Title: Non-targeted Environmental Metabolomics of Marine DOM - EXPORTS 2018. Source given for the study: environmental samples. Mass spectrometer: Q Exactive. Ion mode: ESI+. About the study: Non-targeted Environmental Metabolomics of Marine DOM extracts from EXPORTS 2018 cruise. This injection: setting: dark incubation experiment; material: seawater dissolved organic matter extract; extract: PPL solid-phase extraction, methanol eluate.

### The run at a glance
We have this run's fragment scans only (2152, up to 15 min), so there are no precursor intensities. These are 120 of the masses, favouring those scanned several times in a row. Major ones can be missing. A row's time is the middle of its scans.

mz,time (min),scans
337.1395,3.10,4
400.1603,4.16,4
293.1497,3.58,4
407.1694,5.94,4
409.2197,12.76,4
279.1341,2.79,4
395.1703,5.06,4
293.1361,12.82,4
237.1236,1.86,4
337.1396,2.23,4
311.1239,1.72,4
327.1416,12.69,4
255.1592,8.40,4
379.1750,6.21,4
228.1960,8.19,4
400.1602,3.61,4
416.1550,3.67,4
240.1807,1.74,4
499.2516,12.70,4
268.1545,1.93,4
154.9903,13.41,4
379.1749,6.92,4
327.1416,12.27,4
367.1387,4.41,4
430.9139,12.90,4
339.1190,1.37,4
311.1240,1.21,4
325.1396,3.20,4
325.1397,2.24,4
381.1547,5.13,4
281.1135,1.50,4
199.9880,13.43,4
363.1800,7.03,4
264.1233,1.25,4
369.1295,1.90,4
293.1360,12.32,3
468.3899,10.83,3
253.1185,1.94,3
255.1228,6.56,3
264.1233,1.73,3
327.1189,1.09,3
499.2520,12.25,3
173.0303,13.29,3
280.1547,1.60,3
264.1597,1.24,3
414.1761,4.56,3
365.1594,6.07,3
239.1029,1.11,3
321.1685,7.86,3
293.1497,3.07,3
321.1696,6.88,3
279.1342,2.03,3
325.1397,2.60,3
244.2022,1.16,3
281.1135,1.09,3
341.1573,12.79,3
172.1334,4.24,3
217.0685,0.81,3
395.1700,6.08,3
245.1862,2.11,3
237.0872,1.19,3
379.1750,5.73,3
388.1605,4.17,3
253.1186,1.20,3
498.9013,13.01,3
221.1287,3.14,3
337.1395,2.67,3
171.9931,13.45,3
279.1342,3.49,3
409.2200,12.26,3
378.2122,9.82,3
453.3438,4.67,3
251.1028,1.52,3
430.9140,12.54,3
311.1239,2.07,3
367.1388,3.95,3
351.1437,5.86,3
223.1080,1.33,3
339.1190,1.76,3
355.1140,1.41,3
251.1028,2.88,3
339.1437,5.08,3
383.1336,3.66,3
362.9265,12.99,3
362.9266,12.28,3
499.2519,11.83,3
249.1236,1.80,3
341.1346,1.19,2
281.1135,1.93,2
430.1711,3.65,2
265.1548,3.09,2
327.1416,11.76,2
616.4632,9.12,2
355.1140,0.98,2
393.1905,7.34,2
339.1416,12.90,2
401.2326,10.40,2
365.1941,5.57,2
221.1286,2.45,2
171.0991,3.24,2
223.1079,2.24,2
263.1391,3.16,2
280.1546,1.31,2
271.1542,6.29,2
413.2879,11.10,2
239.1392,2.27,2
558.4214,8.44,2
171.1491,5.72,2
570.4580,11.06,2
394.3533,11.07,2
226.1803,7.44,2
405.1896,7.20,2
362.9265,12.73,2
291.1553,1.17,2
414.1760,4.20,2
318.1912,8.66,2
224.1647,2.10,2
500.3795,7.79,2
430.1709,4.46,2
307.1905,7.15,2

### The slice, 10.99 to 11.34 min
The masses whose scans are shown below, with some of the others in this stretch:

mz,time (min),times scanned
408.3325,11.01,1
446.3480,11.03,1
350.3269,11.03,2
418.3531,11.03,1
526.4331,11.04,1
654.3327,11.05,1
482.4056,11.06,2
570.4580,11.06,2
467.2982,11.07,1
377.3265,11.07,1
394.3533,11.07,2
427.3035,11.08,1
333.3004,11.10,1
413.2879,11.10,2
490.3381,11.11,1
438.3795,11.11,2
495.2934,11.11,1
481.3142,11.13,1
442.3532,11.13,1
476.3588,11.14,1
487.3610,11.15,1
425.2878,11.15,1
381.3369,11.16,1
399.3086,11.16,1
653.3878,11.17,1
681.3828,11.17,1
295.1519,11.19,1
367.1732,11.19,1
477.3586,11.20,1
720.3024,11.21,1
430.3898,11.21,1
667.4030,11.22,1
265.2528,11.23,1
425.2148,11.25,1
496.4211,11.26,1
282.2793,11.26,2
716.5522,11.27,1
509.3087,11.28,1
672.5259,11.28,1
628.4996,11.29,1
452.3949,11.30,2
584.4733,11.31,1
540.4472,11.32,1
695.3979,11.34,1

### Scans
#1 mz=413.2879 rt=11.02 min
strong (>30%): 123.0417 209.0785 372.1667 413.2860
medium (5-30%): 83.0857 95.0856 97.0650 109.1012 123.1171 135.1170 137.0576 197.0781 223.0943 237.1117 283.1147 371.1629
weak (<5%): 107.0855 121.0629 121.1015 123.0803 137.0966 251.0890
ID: Ion formula C21H42NaO6+; adduct and structure open. Estimated probability 0.98. Class: Carboxylic acids and derivatives. This ion alone may not settle the call.
Peaks:
83.0857 = C6H11+
95.0856 = C7H11+
97.0650 = C6H9O+
107.0855 = C8H11+
109.1012 = C8H13+
121.0629 = C6H10NaO+
121.1015 = C9H13+
123.0417 = C5H8NaO2+
123.0803 = C8H11O+
123.1171 = C9H15+
135.1170 = C10H15+
137.0576 = C6H10NaO2+
137.0966 = C9H13O+
197.0781 = C8H14NaO4+
413.2860 = C21H42NaO6+ (precursor)

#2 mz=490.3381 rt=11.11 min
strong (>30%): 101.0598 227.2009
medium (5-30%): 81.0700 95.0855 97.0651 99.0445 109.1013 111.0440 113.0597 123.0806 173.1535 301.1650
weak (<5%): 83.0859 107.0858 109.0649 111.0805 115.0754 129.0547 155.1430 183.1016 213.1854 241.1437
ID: Candidate ion formulas, none certain: C25H48NO8+, score 0.82. If C25H48NO8+: assigned ions: 301.1650 C15H25O6+, 241.1437 C13H21O4+, 227.2009 C14H27O2+, 213.1854 C13H25O2+, 173.1535 C10H21O2+, 155.1430 C10H19O+, 123.0806 C8H11O+, 115.0754 C6H11O2+, 113.0597 C6H9O2+, 111.0805 C7H11O+, 111.0440 C6H7O2+, 109.1013 C8H13+, 101.0598 C5H9O2+, 99.0445 C5H7O2+, 97.0651 C6H9O+, 95.0855 C7H11+, 83.0859 C6H11+, 81.0700 C6H9+. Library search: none.

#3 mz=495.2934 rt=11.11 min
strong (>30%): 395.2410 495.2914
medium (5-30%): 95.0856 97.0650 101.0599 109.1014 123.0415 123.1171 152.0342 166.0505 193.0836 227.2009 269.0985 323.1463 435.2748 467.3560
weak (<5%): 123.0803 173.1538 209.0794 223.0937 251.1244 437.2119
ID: Best ion formula, uncertain: C25H44NaO8+. Estimated probability 0.54.
Peaks:
95.0856 = C7H11+
97.0650 = C6H9O+
101.0599 = C5H9O2+
109.1014 = C8H13+
123.0415 = C5H8NaO2+
123.0803 = C8H11O+
123.1171 = C9H15+
173.1538 = C10H21O2+
193.0836 = C9H14NaO3+
209.0794 = C9H14NaO4+
223.0937 = C10H16NaO4+
227.2009 = C14H27O2+
323.1463 = C15H24NaO6+
395.2410 = C20H36NaO6+
435.2748 = C25H39O6+
495.2914 = C25H44NaO8+ (precursor)

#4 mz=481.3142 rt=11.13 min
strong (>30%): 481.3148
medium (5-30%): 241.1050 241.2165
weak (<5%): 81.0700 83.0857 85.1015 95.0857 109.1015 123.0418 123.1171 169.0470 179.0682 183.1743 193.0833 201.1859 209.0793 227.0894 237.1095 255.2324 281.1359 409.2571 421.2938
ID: Small ions: 109.1015 C8H13+, 95.0857 C7H11+. Candidate ion formulas, none certain: C25H46NaO7+, score 0.19. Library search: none.

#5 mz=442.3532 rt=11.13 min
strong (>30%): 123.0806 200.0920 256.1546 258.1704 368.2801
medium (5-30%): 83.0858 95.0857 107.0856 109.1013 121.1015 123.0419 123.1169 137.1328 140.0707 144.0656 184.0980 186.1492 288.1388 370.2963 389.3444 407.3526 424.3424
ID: Best formula C25H47NO5 as [M+H]+; not identified further.
Peaks:
83.0858 = C6H11+
95.0857 = C7H11+
107.0856 = C8H11+
109.1013 = C8H13+
121.1015 = C9H13+
123.0806 = C8H11O+
123.1169 = C9H15+
137.1328 = C10H17+
140.0707 = C7H10NO2+
144.0656 = C6H10NO3+
186.1492 = C10H20NO2+
200.0920 = C9H14NO4+
256.1546 = C13H22NO4+
258.1704 = C13H24NO4+
368.2801 = C21H38NO4+
370.2963 = C21H40NO4+
424.3424 = C25H46NO4+

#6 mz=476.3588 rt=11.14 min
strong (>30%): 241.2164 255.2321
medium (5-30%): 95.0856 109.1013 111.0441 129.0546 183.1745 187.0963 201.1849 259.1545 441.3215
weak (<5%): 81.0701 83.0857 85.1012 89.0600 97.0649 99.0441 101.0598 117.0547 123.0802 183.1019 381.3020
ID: Precursor loses H2O + NH3 to 441.3215. Candidate ion formulas, none certain: C25H50NO7+, score 0.84. If C25H50NO7+: assigned ions: 441.3215 C25H45O6+, 259.1545 C13H23O5+, 255.2321 C16H31O2+, 241.2164 C15H29O2+, 201.1849 C12H25O2+, 187.0963 C9H15O4+, 183.1745 C12H23O+, 129.0546 C6H9O3+, 111.0441 C6H7O2+, 109.1013 C8H13+, 101.0598 C5H9O2+, 95.0856 C7H11+. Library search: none.

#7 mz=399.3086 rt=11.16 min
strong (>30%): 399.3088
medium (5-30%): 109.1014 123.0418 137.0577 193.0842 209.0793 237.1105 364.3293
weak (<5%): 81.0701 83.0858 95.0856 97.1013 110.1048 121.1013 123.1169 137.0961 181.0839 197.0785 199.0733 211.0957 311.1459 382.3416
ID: Ion C21H44NaO5+, likely [M+Na]+ of C21H44O5; structure open. Estimated probability 0.92. Class: Organooxygen compounds. This ion alone may not settle the call.
Peaks:
81.0701 = C6H9+
83.0858 = C6H11+
95.0856 = C7H11+
97.1013 = C7H13+
109.1014 = C8H13+
121.1013 = C9H13+
123.1169 = C9H15+
137.0961 = C9H13O+
399.3088 = C21H44NaO5+ (precursor)

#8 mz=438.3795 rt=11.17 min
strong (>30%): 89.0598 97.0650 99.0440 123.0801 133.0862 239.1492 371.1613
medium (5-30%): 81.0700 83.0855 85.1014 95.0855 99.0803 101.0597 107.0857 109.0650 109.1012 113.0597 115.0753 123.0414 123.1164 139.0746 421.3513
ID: Ion C23H52NO6+, likely [M+NH4]+ of C23H48O6; structure open. Estimated probability 0.89. Class: Organooxygen compounds. A better scan would help confirm this.
Peaks:
81.0700 = C6H9+
83.0855 = C6H11+
85.1014 = C6H13+
95.0855 = C7H11+
97.0650 = C6H9O+
99.0440 = C5H7O2+
99.0803 = C6H11O+
101.0597 = C5H9O2+
107.0857 = C8H11+
109.0650 = C7H9O+
109.1012 = C8H13+
113.0597 = C6H9O2+
115.0753 = C6H11O2+
123.0801 = C8H11O+
123.1164 = C9H15+
139.0746 = C8H11O2+
239.1492 = C10H23O6+
Ranked candidates for C23H48O6 [M+NH4]+:
2-[2-[2-[2-(2-tridecoxyethoxy)ethoxy]ethoxy]ethoxy]ethanol, CCCCCCCCCCCCCOCCOCCOCCOCCOCCO, p=0.17
CCCCCCCCCCCC(C)OCCOCCOCCOCCOCCO (in silico), p=0.04
something else, p=0.79

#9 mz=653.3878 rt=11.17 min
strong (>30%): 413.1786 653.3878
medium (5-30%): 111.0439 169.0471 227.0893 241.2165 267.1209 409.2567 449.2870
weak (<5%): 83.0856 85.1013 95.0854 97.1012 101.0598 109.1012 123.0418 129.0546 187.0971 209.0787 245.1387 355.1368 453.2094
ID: Ion C33H58NaO11+, likely [M+Na]+ of C33H58O11; structure open. Estimated probability 0.87.
Peaks:
95.0854 = C7H11+
109.1012 = C8H13+
111.0439 = C6H7O2+
123.0418 = C5H8NaO2+
129.0546 = C6H9O3+
169.0471 = C6H10NaO4+
187.0971 = C9H15O4+
209.0787 = C9H14NaO4+
227.0893 = C9H16NaO5+
241.2165 = C15H29O2+
245.1387 = C12H21O5+
267.1209 = C12H20NaO5+
409.2567 = C21H38NaO6+
413.1786 = C18H30NaO9+
449.2870 = C24H42NaO6+
453.2094 = C21H34NaO9+
653.3878 = C33H58NaO11+ (precursor)

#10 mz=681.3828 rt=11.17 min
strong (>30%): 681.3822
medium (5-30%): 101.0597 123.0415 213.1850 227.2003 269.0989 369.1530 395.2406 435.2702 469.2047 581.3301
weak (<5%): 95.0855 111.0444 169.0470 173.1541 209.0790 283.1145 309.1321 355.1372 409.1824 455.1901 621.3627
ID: Precursor loses C2H4O2 to 621.3627. Small ions: 173.1541 C10H21O2+, 111.0444 C6H7O2+, 101.0597 C5H9O2+, 95.0855 C7H11+. Formula: undetermined. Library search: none.

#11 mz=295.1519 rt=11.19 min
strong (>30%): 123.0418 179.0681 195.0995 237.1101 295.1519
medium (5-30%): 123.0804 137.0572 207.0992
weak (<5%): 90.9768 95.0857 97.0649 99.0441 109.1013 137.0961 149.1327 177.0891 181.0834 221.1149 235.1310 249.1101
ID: Ion C14H24NaO5+, likely [M+Na]+ of C14H24O5; structure open. Estimated probability 0.75.
Peaks:
109.1013 = C8H13+
123.0418 = C5H8NaO2+
123.0804 = C8H11O+
137.0572 = C6H10NaO2+
179.0681 = C8H12NaO3+
181.0834 = C8H14NaO3+
195.0995 = C9H16NaO3+
207.0992 = C10H16NaO3+
237.1101 = C11H18NaO4+
295.1519 = C14H24NaO5+ (precursor)

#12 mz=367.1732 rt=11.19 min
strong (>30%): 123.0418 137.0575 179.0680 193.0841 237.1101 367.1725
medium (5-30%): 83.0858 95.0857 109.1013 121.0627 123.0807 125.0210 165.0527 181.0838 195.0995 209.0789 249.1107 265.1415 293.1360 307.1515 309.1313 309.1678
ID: Ion C17H28NaO7+, likely [M+Na]+ of C17H28O7; structure open. Estimated probability 0.83.
Peaks:
83.0858 = C6H11+
95.0857 = C7H11+
109.1013 = C8H13+
121.0627 = C6H10NaO+
123.0418 = C5H8NaO2+
123.0807 = C8H11O+
125.0210 = C4H6NaO3+
137.0575 = C6H10NaO2+
165.0527 = C7H10NaO3+
179.0680 = C8H12NaO3+
181.0838 = C8H14NaO3+
193.0841 = C9H14NaO3+
195.0995 = C9H16NaO3+
209.0789 = C9H14NaO4+
237.1101 = C11H18NaO4+
249.1107 = C12H18NaO4+
265.1415 = C13H22NaO4+
293.1360 = C14H22NaO5+
307.1515 = C15H24NaO5+
309.1313 = C14H22NaO6+
309.1678 = C15H26NaO5+
367.1725 = C17H28NaO7+ (precursor)

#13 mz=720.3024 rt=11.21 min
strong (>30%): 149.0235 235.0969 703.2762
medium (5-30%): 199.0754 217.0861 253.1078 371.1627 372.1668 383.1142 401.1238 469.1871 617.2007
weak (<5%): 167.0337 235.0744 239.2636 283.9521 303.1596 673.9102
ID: Best ion formula, uncertain: C39H46NO12+. Estimated probability 0.69.
Peaks:
149.0235 = C8H5O3+
167.0337 = C8H7O4+
199.0754 = C13H11O2+
217.0861 = C13H13O3+
235.0969 = C13H15O4+
253.1078 = C13H17O5+
303.1596 = C18H23O4+
401.1238 = C21H21O8+
469.1871 = C26H29O8+
617.2007 = C34H33O11+
703.2762 = C39H43O12+

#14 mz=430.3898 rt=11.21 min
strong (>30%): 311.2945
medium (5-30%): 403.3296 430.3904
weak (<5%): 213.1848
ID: Ion formula C25H52NO4+; adduct and structure open. Estimated probability 0.93.
Peaks:
311.2945 = C20H39O2+
430.3904 = C25H52NO4+ (precursor)
Ranked candidates for C25H52NO4 [M]+:
bis(2-hydroxyethyl)-methyl-(2-octadecanoyloxyethyl)azanium, CCCCCCCCCCCCCCCCCC(=O)OCC[N+](C)(CCO)CCO, p=0.36
something else, p=0.64

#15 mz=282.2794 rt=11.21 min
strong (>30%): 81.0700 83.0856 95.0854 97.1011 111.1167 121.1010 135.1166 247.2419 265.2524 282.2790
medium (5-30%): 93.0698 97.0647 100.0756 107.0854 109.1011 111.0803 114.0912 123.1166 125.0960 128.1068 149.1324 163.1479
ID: A weak lead: FA 18:1 amide, C18H35NO, [M+H]+. Estimated probability 0.64.
Peaks:
81.0700 = C6H9+
83.0856 = C6H11+
93.0698 = C7H9+
95.0854 = C7H11+
97.0647 = C6H9O+
97.1011 = C7H13+
100.0756 = C5H10NO+
107.0854 = C8H11+
109.1011 = C8H13+
111.0803 = C7H11O+
111.1167 = C8H15+
114.0912 = C6H12NO+
121.1010 = C9H13+
123.1166 = C9H15+
125.0960 = C8H13O+
128.1068 = C7H14NO+
135.1166 = C10H15+
149.1324 = C11H17+
247.2419 = C18H31+
265.2524 = C18H33O+
282.2790 = C18H36NO+ (precursor)

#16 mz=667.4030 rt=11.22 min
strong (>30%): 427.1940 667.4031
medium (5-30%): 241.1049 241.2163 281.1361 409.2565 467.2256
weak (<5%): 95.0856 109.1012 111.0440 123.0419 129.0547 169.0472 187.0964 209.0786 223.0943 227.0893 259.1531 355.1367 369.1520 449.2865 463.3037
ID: Small ions: 111.0440 C6H7O2+, 109.1012 C8H13+, 95.0856 C7H11+. Candidate ion formulas, none certain: C34H60NaO11+, score 0.12. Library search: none.

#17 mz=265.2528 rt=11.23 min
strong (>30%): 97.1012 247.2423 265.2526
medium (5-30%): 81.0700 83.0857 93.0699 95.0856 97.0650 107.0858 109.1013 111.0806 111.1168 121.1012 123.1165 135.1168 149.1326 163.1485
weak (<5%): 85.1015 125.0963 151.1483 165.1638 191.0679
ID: Elutes with scan 15, and together they fit one molecule, C18H35NO, as [M+H]+ there and [M+H-NH3]+ here. The ion is then C18H33O+.
Peaks:
81.0700 = C6H9+
83.0857 = C6H11+
85.1015 = C6H13+
93.0699 = C7H9+
95.0856 = C7H11+
97.0650 = C6H9O+
97.1012 = C7H13+
107.0858 = C8H11+
109.1013 = C8H13+
111.0806 = C7H11O+
111.1168 = C8H15+
121.1012 = C9H13+
123.1165 = C9H15+
125.0963 = C8H13O+
135.1168 = C10H15+
149.1326 = C11H17+
151.1483 = C11H19+
163.1485 = C12H19+
165.1638 = C12H21+
247.2423 = C18H31+
265.2526 = C18H33O+ (precursor)

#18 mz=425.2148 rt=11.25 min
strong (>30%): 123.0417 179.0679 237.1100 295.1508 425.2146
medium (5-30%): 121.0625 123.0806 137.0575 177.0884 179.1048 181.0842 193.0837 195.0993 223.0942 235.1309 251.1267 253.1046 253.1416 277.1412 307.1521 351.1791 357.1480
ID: Ion C20H34NaO8+, likely [M+Na]+ of C20H34O8; structure open. Estimated probability 0.91.
Peaks:
121.0625 = C6H10NaO+
123.0417 = C5H8NaO2+
123.0806 = C8H11O+
137.0575 = C6H10NaO2+
177.0884 = C9H14NaO2+
179.0679 = C8H12NaO3+
179.1048 = C9H16NaO2+
181.0842 = C8H14NaO3+
193.0837 = C9H14NaO3+
195.0993 = C9H16NaO3+
223.0942 = C10H16NaO4+
235.1309 = C12H20NaO3+
237.1100 = C11H18NaO4+
253.1046 = C11H18NaO5+
253.1416 = C12H22NaO4+
277.1412 = C14H22NaO4+
307.1521 = C15H24NaO5+
425.2146 = C20H34NaO8+ (precursor)

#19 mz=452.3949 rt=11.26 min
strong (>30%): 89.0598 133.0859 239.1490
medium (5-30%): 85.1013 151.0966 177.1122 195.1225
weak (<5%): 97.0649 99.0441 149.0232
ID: Likely CCCCCCCCCCCCCCOCCOCCOCCOCCOCCO or a close isomer (C24H50O6, [M+NH4]+). Estimated probability 0.74. Class: Organooxygen compounds.
Peaks:
85.1013 = C6H13+
151.0966 = C6H15O4+
195.1225 = C8H19O5+
239.1490 = C10H23O6+

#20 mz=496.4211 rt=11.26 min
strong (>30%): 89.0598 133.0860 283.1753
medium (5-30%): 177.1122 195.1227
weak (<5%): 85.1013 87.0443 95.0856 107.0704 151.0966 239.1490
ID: Ion C26H58NO7+, likely [M+NH4]+ of C26H54O7; structure open. Estimated probability 0.92. Class: Organooxygen compounds.
Peaks:
195.1227 = C8H19O5+
239.1490 = C10H23O6+
283.1753 = C12H27O7+

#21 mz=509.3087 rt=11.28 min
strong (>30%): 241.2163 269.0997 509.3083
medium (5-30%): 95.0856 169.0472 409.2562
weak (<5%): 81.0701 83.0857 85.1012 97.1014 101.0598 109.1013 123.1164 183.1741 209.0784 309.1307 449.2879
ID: Small ions: 109.1013 C8H13+, 101.0598 C5H9O2+, 95.0856 C7H11+. Candidate ion formulas, none certain: C26H46NaO8+, score 0.28. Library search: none.

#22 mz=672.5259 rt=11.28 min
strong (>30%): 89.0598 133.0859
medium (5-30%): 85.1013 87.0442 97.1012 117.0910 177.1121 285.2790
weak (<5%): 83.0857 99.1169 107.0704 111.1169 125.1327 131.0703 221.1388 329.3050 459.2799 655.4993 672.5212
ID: Ion C34H74NO11+, likely [M+NH4]+ of C34H70O11; structure open. Estimated probability 0.98. Class: Organooxygen compounds.
Peaks:
83.0857 = C6H11+
85.1013 = C6H13+
87.0442 = C4H7O2+
89.0598 = C4H9O2+
97.1012 = C7H13+
117.0910 = C6H13O2+
133.0859 = C6H13O3+
177.1121 = C8H17O4+
285.2790 = C18H37O2+
655.4993 = C34H71O11+
672.5212 = C34H74NO11+ (precursor)
Ranked candidates for C34H70O11 [M+NH4]+:
CCCCCCCCCCCCCCOCCOCCOCCOCCOCCOCCOCCOCCOCCOCCO, p=0.50
something else, p=0.50

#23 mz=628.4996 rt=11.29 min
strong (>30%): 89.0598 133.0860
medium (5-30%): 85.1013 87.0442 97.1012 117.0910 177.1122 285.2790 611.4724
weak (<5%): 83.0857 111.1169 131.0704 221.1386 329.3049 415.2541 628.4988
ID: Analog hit: Polidocanol | CCCCCCCCCCCCOCCOCCOCCOCCOCCOCCOCCOCCOCCO | [M+NH4]+ | delta +28.0313 | +C2H4. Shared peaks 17, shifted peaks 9. Likely C32H66O10, observed as [M+NH4]+. Most simply C2H4 more (chain two carbons longer, or two methyls), position undetermined.
Peaks:
83.0857 = C6H11+
85.1013 = C6H13+
87.0442 = C4H7O2+
89.0598 = C4H9O2+
97.1012 = C7H13+
111.1169 = C8H15+
117.0910 = C6H13O2+
131.0704 = C6H11O3+
133.0860 = C6H13O3+
177.1122 = C8H17O4+
221.1386 = C10H21O5+
285.2790 = C18H37O2+
329.3049 = C20H41O3+
415.2541 = C18H39O10+
611.4724 = C32H67O10+
628.4988 = C32H70NO10+ (precursor)

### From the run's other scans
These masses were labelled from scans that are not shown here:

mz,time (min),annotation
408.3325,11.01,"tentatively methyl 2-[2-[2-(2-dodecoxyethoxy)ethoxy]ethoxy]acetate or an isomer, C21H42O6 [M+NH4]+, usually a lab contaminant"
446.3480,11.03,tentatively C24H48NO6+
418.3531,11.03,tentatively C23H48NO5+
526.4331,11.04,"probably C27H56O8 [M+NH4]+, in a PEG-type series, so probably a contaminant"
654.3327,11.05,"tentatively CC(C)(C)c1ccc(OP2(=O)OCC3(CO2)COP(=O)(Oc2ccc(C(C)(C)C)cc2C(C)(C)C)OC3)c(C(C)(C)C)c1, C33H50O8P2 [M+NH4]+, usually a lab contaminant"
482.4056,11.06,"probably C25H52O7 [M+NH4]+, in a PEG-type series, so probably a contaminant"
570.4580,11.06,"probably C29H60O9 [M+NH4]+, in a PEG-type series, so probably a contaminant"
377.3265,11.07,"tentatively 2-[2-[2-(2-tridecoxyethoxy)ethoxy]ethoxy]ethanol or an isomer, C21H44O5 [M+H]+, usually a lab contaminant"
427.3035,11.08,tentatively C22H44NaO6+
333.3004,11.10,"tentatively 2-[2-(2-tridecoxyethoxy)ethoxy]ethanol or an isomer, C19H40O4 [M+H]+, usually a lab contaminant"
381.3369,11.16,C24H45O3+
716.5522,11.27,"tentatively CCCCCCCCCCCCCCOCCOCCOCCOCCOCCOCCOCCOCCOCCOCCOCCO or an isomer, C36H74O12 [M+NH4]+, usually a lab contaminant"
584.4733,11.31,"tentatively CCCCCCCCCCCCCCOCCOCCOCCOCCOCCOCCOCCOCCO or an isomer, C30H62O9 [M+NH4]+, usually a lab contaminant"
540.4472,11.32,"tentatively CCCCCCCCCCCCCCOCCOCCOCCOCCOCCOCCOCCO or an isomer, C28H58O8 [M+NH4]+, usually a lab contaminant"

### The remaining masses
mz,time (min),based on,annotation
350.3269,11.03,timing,"probably [M+NH4]+ of the molecule that gives 333.3004 (tentatively 2-[2-(2-tridecoxyethoxy)ethoxy]ethanol or an isomer), usually a lab contaminant"
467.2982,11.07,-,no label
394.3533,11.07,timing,"probably [M+NH4]+ of the molecule that gives 377.3265 (C21H44O5), usually a lab contaminant"
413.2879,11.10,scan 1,probably C21H42NaO6+
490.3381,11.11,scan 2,no label
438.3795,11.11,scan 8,"probably C23H48O6 [M+NH4]+, in a PEG-type series, so probably a contaminant"
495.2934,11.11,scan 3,tentatively C25H44NaO8+
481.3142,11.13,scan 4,no label
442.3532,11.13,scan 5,probably C25H47NO5 [M+H]+
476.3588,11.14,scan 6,no label
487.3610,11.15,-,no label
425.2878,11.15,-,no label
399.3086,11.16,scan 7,probably C21H44O5 [M+Na]+
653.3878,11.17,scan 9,probably C33H58O11 [M+Na]+
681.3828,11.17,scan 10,no label
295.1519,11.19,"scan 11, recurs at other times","probably C14H24O5 [M+Na]+ (perhaps background, or a peak's tail)"
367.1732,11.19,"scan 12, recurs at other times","probably C17H28O7 [M+Na]+ (perhaps background, or a peak's tail)"
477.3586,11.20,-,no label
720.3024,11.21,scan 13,tentatively C39H46NO12+
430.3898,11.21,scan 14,C25H52NO4+
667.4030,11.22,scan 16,no label
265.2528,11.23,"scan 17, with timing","probably [M+H-NH3]+ of the molecule that gives 282.2793 (tentatively FA 18:1 amide), usually a lab contaminant"
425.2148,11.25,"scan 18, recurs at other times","probably C20H34O8 [M+Na]+ (perhaps background, or a peak's tail)"
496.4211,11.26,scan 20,"probably C26H54O7 [M+NH4]+, in a PEG-type series, so probably a contaminant"
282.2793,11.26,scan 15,"tentatively FA 18:1 amide, C18H35NO [M+H]+, usually a lab contaminant"
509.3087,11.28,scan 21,no label
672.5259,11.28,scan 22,"probably C34H70O11 [M+NH4]+, in a PEG-type series, so probably a contaminant"
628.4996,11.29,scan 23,"probably C32H66O10 [M+NH4]+, in a PEG-type series, so probably a contaminant"
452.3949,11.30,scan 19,"likely CCCCCCCCCCCCCCOCCOCCOCCOCCOCCO or an isomer, C24H50O6 [M+NH4]+, usually a lab contaminant"
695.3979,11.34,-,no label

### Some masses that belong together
- At 11.07 min, 2 masses probably come from one molecule, tentatively 2-[2-[2-(2-tridecoxyethoxy)ethoxy]ethoxy]ethanol or an isomer (C21H44O5), usually a lab contaminant: 377.3265 [M+H]+ and 394.3533 [M+NH4]+.
- At 11.10 min, 2 masses probably come from one molecule, tentatively 2-[2-(2-tridecoxyethoxy)ethoxy]ethanol or an isomer (C19H40O4), usually a lab contaminant: 333.3004 [M+H]+ and 350.3269 [M+NH4]+.
- At 11.26 min, 2 masses probably come from one molecule, tentatively FA 18:1 amide (C18H35NO), usually a lab contaminant: 282.2793 [M+H]+ and 265.2528 [M+H-NH3]+.